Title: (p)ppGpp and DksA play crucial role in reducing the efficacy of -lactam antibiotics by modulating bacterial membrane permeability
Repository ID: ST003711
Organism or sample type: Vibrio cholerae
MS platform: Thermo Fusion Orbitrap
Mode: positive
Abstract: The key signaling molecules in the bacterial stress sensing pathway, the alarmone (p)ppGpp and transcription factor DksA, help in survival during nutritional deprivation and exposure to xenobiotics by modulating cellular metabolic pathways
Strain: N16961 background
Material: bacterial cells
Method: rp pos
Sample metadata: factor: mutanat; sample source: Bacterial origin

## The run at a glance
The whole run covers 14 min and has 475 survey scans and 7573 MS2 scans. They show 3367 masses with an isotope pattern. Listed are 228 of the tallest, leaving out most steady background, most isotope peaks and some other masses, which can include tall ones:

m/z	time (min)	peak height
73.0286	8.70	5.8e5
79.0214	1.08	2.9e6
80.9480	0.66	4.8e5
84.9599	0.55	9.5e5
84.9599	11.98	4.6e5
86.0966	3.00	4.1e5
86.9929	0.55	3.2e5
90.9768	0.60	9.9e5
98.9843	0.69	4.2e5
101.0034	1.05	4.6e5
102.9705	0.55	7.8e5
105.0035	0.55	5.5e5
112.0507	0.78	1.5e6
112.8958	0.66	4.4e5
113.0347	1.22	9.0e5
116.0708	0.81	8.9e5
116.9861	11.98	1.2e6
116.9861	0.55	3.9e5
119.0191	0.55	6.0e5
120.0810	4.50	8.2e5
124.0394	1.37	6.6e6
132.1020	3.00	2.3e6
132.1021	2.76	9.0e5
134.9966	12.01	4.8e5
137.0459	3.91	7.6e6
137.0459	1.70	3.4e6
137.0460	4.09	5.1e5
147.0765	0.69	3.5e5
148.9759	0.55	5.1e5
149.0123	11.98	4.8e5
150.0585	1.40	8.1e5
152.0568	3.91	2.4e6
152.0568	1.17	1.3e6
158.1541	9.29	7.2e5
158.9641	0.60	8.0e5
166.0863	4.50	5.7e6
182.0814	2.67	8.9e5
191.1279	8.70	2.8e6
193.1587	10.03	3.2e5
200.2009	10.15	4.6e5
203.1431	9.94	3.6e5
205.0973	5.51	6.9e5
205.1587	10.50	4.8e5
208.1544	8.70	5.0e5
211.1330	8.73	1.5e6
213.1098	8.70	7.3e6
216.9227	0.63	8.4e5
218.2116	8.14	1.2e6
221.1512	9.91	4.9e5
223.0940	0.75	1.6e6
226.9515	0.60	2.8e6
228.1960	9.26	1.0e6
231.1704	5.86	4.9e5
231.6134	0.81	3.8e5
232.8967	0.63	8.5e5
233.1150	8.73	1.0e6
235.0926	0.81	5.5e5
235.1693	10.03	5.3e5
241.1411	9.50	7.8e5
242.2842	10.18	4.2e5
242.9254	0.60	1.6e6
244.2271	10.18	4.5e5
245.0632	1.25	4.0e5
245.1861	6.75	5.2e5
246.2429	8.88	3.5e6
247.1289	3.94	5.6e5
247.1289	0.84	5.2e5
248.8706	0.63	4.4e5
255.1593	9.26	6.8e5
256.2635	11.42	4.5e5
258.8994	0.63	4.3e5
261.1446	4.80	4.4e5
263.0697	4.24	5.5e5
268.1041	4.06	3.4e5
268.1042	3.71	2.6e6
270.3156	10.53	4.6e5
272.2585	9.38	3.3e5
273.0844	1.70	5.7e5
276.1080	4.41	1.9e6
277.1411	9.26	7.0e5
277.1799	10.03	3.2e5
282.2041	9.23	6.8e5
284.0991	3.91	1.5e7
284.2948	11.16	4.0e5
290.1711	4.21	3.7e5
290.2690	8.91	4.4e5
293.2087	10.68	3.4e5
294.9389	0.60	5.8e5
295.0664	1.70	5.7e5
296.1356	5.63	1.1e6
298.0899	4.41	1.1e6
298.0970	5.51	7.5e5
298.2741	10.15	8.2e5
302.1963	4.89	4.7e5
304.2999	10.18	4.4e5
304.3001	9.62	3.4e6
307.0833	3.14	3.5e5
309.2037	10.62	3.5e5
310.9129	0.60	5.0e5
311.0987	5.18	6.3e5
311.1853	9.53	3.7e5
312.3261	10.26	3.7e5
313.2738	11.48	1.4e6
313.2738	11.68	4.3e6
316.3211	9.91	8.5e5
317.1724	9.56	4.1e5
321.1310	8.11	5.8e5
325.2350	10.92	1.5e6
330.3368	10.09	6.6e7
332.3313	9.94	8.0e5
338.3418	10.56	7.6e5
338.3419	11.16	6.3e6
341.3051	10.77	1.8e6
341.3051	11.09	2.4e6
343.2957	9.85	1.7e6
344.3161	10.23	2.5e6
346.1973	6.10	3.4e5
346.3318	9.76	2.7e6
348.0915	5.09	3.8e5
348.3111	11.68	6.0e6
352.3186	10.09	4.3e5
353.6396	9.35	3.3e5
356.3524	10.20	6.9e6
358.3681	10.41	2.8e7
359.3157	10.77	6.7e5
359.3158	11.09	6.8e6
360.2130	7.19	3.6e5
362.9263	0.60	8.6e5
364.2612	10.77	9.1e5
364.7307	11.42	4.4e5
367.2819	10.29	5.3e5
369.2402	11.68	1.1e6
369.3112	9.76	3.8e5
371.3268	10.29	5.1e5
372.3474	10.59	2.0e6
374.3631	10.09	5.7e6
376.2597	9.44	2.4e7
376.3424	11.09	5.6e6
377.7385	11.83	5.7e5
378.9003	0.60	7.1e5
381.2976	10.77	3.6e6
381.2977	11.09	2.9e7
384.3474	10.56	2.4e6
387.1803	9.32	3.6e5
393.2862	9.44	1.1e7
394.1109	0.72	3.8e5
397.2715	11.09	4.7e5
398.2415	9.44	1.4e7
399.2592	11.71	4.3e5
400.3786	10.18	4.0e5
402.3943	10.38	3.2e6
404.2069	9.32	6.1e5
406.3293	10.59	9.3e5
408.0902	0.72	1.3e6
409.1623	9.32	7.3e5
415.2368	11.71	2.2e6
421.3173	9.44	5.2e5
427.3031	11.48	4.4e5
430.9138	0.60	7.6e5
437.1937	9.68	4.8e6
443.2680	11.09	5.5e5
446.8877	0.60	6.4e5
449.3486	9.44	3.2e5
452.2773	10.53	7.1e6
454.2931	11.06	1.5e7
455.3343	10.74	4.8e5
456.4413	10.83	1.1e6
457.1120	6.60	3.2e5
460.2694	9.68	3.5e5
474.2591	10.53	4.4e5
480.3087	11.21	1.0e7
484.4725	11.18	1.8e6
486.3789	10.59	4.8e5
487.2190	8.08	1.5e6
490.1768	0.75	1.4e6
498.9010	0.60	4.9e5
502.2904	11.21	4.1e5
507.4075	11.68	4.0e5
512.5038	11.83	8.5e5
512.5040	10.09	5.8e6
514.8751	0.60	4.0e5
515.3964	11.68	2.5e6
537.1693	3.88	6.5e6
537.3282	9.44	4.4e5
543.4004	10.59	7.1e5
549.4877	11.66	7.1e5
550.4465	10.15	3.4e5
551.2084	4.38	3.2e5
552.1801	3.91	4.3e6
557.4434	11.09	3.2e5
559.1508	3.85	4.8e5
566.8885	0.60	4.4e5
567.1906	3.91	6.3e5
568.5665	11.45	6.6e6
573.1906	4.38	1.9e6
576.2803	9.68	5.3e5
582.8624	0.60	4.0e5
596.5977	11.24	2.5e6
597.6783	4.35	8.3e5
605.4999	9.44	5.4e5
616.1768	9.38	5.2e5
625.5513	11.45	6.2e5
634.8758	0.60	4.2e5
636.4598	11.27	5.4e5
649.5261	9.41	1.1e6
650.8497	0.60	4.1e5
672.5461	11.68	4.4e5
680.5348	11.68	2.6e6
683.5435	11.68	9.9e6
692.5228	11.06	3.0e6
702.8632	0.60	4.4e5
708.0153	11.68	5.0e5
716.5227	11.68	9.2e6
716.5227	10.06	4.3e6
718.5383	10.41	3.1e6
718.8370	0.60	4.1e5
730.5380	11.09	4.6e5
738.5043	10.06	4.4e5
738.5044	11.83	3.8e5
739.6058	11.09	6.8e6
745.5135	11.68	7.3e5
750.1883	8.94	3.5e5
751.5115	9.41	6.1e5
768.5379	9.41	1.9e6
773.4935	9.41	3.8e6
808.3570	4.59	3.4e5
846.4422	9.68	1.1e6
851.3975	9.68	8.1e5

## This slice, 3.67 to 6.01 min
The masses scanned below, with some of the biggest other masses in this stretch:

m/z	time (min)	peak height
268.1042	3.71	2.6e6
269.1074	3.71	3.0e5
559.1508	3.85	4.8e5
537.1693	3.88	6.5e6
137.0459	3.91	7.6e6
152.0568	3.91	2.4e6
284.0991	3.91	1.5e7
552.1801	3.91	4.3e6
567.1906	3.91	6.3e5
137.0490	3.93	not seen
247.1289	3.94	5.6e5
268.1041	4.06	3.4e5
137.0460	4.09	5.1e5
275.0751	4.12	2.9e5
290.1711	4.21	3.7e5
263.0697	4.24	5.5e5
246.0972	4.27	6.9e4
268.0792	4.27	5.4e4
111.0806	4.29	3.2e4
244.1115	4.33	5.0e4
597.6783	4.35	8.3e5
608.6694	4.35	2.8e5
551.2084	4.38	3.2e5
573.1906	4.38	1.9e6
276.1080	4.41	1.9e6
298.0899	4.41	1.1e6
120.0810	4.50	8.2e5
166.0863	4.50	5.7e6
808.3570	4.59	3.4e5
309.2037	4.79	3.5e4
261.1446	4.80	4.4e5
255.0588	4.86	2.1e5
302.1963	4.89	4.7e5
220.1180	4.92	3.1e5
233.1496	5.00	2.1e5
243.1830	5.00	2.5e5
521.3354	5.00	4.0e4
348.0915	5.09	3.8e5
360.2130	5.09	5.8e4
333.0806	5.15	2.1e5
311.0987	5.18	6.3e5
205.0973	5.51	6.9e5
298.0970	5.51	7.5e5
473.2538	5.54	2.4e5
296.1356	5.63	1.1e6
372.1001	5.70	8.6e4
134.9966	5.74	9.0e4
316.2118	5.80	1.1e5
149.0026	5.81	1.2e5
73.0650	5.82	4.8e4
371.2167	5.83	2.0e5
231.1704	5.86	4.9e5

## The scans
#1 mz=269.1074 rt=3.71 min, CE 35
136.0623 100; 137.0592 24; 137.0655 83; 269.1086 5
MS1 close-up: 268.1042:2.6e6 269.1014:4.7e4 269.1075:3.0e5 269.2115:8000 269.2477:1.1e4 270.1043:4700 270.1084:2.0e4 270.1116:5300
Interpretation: Likely formula C10H13N5O4 ([M+H]+, ion C10H14N5O4+). The selected precursor is its M+1 isotope peak.

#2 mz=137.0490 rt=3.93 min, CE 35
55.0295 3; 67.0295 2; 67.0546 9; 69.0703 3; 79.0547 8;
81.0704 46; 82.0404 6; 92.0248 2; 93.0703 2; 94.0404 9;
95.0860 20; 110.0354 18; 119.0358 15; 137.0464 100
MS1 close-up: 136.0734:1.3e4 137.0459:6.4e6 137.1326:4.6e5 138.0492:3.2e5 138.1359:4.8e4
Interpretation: Small ions: 79.0547 C6H7+, 67.0546 C5H7+.

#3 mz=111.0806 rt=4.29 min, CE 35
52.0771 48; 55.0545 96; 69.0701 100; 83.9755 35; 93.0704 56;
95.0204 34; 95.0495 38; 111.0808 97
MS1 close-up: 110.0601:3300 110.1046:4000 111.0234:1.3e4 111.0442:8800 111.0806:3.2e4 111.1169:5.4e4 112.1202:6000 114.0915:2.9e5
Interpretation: Likely formula C7H10O ([M+H]+, ion C7H11O+). The spectrum may be mixed.
Peak formulas, by exact mass:
55.0545 C4H7+
69.0701 C5H9+
93.0704 C7H9+
95.0495 C6H7O+
111.0808 C7H11O+ precursor

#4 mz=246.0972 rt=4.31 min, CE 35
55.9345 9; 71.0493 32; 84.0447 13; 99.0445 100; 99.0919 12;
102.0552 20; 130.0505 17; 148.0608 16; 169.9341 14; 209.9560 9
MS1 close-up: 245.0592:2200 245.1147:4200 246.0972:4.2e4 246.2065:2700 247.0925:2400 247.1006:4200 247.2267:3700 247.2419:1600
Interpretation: [M+H]+ of C10H15NO6, probably 2-(4-oxopentanoylamino)pentanedioic acid, CC(=O)CCC(=O)NC(CCC(=O)O)C(=O)O. Likely class: Carboxylic acids and derivatives.
Chance of each structure for C10H15NO6 [M+H]+:
0.76 2-(4-oxopentanoylamino)pentanedioic acid, CC(=O)CCC(=O)NC(CCC(=O)O)C(=O)O
0.24 not listed
Peak formulas, by exact mass:
71.0493 C4H7O+
84.0447 C4H6NO+
99.0445 C5H7O2+
102.0552 C4H8NO2+
130.0505 C5H8NO3+
148.0608 C5H10NO4+

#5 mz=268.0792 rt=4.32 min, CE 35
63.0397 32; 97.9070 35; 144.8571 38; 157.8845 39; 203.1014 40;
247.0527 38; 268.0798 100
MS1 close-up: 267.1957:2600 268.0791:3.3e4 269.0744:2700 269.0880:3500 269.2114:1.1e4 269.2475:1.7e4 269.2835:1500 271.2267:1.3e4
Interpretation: Comes out with scan 4, and together they fit one molecule, C10H15NO6, as [M+H]+ there and [M+Na]+ here. That would make the ion C10H15NNaO6+.

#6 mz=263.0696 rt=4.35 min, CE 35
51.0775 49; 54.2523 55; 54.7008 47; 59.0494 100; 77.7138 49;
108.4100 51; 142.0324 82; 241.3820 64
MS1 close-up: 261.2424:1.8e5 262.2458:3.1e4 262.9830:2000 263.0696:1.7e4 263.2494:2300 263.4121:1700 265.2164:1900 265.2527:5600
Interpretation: The ion is C9H15N2O5S+. A better scan would help confirm this. Some main peaks are unassigned, so the spectrum may be mixed.

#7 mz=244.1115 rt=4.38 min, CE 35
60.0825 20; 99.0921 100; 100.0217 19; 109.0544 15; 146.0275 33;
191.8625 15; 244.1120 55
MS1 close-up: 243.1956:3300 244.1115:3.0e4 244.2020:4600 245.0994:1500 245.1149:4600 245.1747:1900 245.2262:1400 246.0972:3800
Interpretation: Best ion formula, uncertain: C10H18N3O2S+.
Peak formulas, by exact mass:
99.0921 C5H11N2+
100.0217 C4H6NS+
146.0275 C5H8NO2S+
244.1120 C10H18N3O2S+ precursor

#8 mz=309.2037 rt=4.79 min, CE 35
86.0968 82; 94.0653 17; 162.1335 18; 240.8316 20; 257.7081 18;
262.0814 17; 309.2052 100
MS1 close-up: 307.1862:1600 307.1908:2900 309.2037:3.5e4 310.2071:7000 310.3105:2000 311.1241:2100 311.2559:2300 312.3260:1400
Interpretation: Small ions: 94.0653 C6H8N+, 86.0968 C5H12N+.

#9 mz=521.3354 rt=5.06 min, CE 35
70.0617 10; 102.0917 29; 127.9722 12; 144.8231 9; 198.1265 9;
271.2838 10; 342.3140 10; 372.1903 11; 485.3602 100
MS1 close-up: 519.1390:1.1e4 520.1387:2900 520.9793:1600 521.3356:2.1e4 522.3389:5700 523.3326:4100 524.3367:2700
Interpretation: Losses from the precursor: HCl to 485.3602. Small ions: 102.0917 C5H12NO+.

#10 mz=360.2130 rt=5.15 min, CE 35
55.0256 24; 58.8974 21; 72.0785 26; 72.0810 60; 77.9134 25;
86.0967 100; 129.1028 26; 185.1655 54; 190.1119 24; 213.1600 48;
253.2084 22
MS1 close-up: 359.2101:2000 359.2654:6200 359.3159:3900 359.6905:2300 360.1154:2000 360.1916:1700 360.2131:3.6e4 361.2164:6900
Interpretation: The ion is C16H30N3O6+.
Chance of each structure for C16H29N3O6 [M+H]+:
0.20 Leu-Val-Glu, CC(C)CC(N)C(=O)NC(C(=O)NC(CCC(=O)O)C(=O)O)C(C)C
0.14 Ile-Val-Glu, CCC(C)C(N)C(=O)NC(C(=O)NC(CCC(=O)O)C(=O)O)C(C)C
0.05 Val-Ile-Glu, CCC(C)C(NC(=O)C(N)C(C)C)C(=O)NC(CCC(=O)O)C(=O)O
0.04 Val-Leu-Glu, CC(C)CC(NC(=O)C(N)C(C)C)C(=O)NC(CCC(=O)O)C(=O)O
0.03 CC(C)CC(N)C(=O)NC(C(=O)NC(C(=O)O)C(C)C(=O)O)C(C)C (in silico)
0.54 not listed
Peak formulas, by exact mass:
72.0810 C4H10N+
86.0967 C5H12N+
129.1028 C6H13N2O+
185.1655 C10H21N2O+
213.1600 C11H21N2O2+

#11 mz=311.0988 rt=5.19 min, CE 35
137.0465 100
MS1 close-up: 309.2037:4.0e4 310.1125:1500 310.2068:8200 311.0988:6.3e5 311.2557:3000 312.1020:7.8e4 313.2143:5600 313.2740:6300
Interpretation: Likely formula C12H14N4O6 ([M+H]+, ion C12H15N4O6+). Likely class: Purine nucleosides.
Chance of each structure for C12H14N4O6 [M+H]+:
0.28 CC(=O)OCC1OC(n2cnc3c(=O)[nH]cnc32)C(O)C1O
0.72 not listed
Peak formulas, by exact mass:
137.0465 C5H5N4O+

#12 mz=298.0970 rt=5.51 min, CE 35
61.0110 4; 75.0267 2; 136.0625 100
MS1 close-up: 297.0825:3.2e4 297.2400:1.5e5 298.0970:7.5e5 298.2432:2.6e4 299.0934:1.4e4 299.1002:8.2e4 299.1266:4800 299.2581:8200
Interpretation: 5'-methylthioadenosine, C11H15N5O3S, [M+H]+, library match (level 2). SMILES OC1C(CSC)OC(n2cnc3c(N)ncnc32)C1O Stereochemistry is not determined. Class: Nucleosides, nucleotides, and analogues / 5-deoxyribonucleosides.
Peak formulas, by exact mass:
61.0110 C2H5S+
75.0267 C3H7S+
136.0625 C5H6N5+ protonated adenine

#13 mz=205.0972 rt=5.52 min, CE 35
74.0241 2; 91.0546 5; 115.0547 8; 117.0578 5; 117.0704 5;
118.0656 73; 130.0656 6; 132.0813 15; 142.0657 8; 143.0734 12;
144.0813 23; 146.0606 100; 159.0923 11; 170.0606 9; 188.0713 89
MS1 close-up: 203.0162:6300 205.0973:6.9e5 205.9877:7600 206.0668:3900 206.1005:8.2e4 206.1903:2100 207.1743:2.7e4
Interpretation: Neutral formula C11H12N2O2 ([M+H]+); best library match Tryptophan, SMILES NC(Cc1c[nH]c2ccccc12)C(=O)O. (Organoheterocyclic compounds / Indoles and derivatives).
Peak formulas, by exact mass:
74.0241 C2H4NO2+
91.0546 C7H7+
115.0547 C9H7+
117.0704 C9H9+
118.0656 C8H8N+
130.0656 C9H8N+ indolylmethyl (quinolinium)
132.0813 C9H10N+
142.0657 C10H8N+
143.0734 C10H9N+•
144.0813 C10H10N+
146.0606 C9H8NO+
159.0923 C10H11N2+ tryptophan immonium
170.0606 C11H8NO+
188.0713 C11H10NO2+

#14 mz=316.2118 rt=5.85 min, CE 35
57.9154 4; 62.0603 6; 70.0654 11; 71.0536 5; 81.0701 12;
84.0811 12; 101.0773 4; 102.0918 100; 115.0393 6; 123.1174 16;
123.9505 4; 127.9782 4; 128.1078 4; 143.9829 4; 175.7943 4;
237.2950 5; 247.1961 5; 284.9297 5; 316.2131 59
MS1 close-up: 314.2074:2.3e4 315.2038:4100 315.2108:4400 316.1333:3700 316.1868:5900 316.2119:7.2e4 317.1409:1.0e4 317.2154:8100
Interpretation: Likely formula C16H29NO5 ([M+H]+, ion C16H30NO5+). Likely class: Fatty Acyls.
Chance of each structure for C16H29NO5 [M+H]+:
0.10 COC(=O)CCC(=O)OCCN1C(C)(C)CC(O)CC1(C)C
0.04 CC1(C)CC(OC(=O)CCCC(=O)O)CC(C)(C)N1CCO (in silico)
0.04 COC(=O)CCC(=O)OC1CC(C)(C)N(CCO)C(C)(C)C1 (in silico)
0.82 not listed
Peak formulas, by exact mass:
62.0603 C2H8NO+
70.0654 C4H8N+
81.0701 C6H9+
84.0811 C5H10N+
102.0918 C5H12NO+
115.0393 C5H7O3+
123.1174 C9H15+
128.1078 C7H14NO+
316.2131 C16H30NO5+ precursor

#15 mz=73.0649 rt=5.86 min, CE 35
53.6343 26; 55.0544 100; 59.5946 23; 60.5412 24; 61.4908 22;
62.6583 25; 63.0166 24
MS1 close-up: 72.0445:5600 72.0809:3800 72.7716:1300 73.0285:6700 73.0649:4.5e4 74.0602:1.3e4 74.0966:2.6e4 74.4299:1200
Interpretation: The ion is C4H9O+. A better scan would help confirm this. Some main peaks are unassigned, so the spectrum may be mixed.

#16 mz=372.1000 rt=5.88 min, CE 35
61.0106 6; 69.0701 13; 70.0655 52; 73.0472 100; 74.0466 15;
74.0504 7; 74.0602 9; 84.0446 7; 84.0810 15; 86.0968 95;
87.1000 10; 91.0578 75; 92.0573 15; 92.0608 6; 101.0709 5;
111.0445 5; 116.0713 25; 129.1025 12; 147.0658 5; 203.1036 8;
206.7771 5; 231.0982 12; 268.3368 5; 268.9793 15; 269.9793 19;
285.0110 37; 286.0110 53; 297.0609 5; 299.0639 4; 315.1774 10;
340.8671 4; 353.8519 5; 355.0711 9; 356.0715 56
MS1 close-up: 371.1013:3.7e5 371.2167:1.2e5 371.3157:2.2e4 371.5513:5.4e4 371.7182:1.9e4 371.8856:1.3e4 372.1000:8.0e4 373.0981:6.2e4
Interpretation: Small ions: 147.0658 C6H11O4+, 129.1025 C6H13N2O+, 116.0713 C5H10NO2+, 86.0968 C5H12N+, 84.0810 C5H10N+, 84.0446 C4H6NO+, 74.0602 C3H8NO+, 70.0655 C4H8N+, 69.0701 C5H9+. The spectrum may be mixed.

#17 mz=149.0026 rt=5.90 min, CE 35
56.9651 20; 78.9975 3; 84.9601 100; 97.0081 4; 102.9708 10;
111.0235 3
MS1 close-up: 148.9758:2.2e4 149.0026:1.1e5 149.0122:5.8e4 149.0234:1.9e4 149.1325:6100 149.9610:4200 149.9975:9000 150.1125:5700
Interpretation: Likely calcium adduct ion: CaC5H5N2O+.

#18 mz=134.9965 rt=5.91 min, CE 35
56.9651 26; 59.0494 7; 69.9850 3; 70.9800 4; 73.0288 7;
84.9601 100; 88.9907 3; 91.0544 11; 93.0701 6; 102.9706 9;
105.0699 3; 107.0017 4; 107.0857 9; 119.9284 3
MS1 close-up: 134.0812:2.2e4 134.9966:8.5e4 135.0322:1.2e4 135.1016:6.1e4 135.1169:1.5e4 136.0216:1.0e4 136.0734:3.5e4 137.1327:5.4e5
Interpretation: Likely calcium adduct ion: CaC2H7O4+. The spectrum may be mixed.

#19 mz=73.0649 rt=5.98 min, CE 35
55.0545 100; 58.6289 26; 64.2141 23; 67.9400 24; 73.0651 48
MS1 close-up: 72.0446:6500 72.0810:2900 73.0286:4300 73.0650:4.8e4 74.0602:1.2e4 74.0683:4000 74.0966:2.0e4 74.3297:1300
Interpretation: The ion is C4H9O+. A better scan would help confirm this.
Chance of each structure for C4H8O [M+H]+:
0.13 2-methylpropanal, CC(C)C=O
0.07 Butanone, CCC(C)=O
0.03 Butanal, CCCC=O
0.77 not listed
Peak formulas, by exact mass:
55.0545 C4H7+
73.0651 C4H9O+ precursor

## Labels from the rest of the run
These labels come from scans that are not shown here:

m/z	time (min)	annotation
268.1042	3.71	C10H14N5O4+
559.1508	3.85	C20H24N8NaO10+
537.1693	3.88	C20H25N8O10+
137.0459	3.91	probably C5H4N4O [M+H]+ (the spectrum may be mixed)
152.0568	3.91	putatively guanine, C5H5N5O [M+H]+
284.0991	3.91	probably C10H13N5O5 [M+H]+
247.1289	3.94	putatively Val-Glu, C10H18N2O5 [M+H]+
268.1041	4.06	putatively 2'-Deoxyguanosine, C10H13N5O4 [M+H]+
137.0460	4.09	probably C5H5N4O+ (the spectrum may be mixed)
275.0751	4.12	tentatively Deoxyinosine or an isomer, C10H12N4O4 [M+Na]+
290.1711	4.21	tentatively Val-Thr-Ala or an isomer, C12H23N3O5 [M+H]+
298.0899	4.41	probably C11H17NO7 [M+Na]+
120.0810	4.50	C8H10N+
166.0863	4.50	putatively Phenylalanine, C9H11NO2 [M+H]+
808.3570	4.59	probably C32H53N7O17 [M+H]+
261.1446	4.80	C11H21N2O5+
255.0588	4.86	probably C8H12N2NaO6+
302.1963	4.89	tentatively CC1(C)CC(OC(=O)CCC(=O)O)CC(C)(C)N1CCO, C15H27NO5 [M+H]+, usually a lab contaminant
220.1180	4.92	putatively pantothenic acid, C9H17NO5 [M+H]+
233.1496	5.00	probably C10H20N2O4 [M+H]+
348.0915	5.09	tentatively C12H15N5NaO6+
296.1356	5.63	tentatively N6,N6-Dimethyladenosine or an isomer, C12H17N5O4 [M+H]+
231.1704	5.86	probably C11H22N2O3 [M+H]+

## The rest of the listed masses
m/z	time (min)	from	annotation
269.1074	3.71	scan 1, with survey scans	probably an isotope peak of 268.1042
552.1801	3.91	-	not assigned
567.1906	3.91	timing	probably [2M+H]+ of the molecule that gives 284.0991 (C10H13N5O5)
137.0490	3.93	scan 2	not assigned
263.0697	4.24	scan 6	probably C9H15N2O5S+ (the spectrum may be mixed)
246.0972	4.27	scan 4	likely 2-(4-oxopentanoylamino)pentanedioic acid, C10H15NO6 [M+H]+
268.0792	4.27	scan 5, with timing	probably [M+Na]+ of the molecule that gives 246.0972 (likely 2-(4-oxopentanoylamino)pentanedioic acid)
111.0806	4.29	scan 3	probably C7H10O [M+H]+ (the spectrum may be mixed)
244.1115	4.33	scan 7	tentatively C10H18N3O2S+
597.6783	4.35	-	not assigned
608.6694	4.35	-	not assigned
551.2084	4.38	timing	probably [2M+H]+ of the molecule that gives 298.0899 (C11H17NO7)
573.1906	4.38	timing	probably [2M+Na]+ of the molecule that gives 298.0899 (C11H17NO7)
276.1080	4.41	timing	probably [M+H]+ of the molecule that gives 298.0899 (C11H17NO7)
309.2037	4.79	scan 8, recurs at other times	not assigned (perhaps background, or a peak's tail)
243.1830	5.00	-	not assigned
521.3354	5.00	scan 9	not assigned
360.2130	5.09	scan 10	C16H30N3O6+
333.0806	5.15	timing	probably [M+Na]+ of the molecule that gives 311.0987 (C12H14N4O6)
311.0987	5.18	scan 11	probably C12H14N4O6 [M+H]+
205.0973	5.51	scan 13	putatively Tryptophan, C11H12N2O2 [M+H]+
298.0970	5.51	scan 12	putatively 5'-methylthioadenosine, C11H15N5O3S [M+H]+
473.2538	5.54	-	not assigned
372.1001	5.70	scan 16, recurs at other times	not assigned (perhaps background, or a peak's tail)
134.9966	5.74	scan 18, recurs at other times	probably a calcium adduct ion (perhaps background, or a peak's tail)
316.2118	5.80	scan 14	probably C16H29NO5 [M+H]+
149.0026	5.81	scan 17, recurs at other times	probably a calcium adduct ion (perhaps background, or a peak's tail)
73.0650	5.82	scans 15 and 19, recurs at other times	probably C4H9O+ (the spectrum may be mixed) (perhaps background, or a peak's tail)
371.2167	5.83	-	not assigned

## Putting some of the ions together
- At 3.91 min, 2 masses probably come from one molecule, C10H13N5O5: 284.0991 [M+H]+ and 567.1906 [2M+H]+.
- At 4.27 min, 2 masses probably come from one molecule, likely 2-(4-oxopentanoylamino)pentanedioic acid (C10H15NO6): 246.0972 [M+H]+ and 268.0792 [M+Na]+.
- At 4.41 min, 4 masses probably come from one molecule, C11H17NO7: 298.0899 [M+Na]+, 276.1080 [M+H]+, 551.2084 [2M+H]+ and 573.1906 [2M+Na]+.
- At 5.18 min, 2 masses probably come from one molecule, C12H14N4O6: 311.0987 [M+H]+ and 333.0806 [M+Na]+.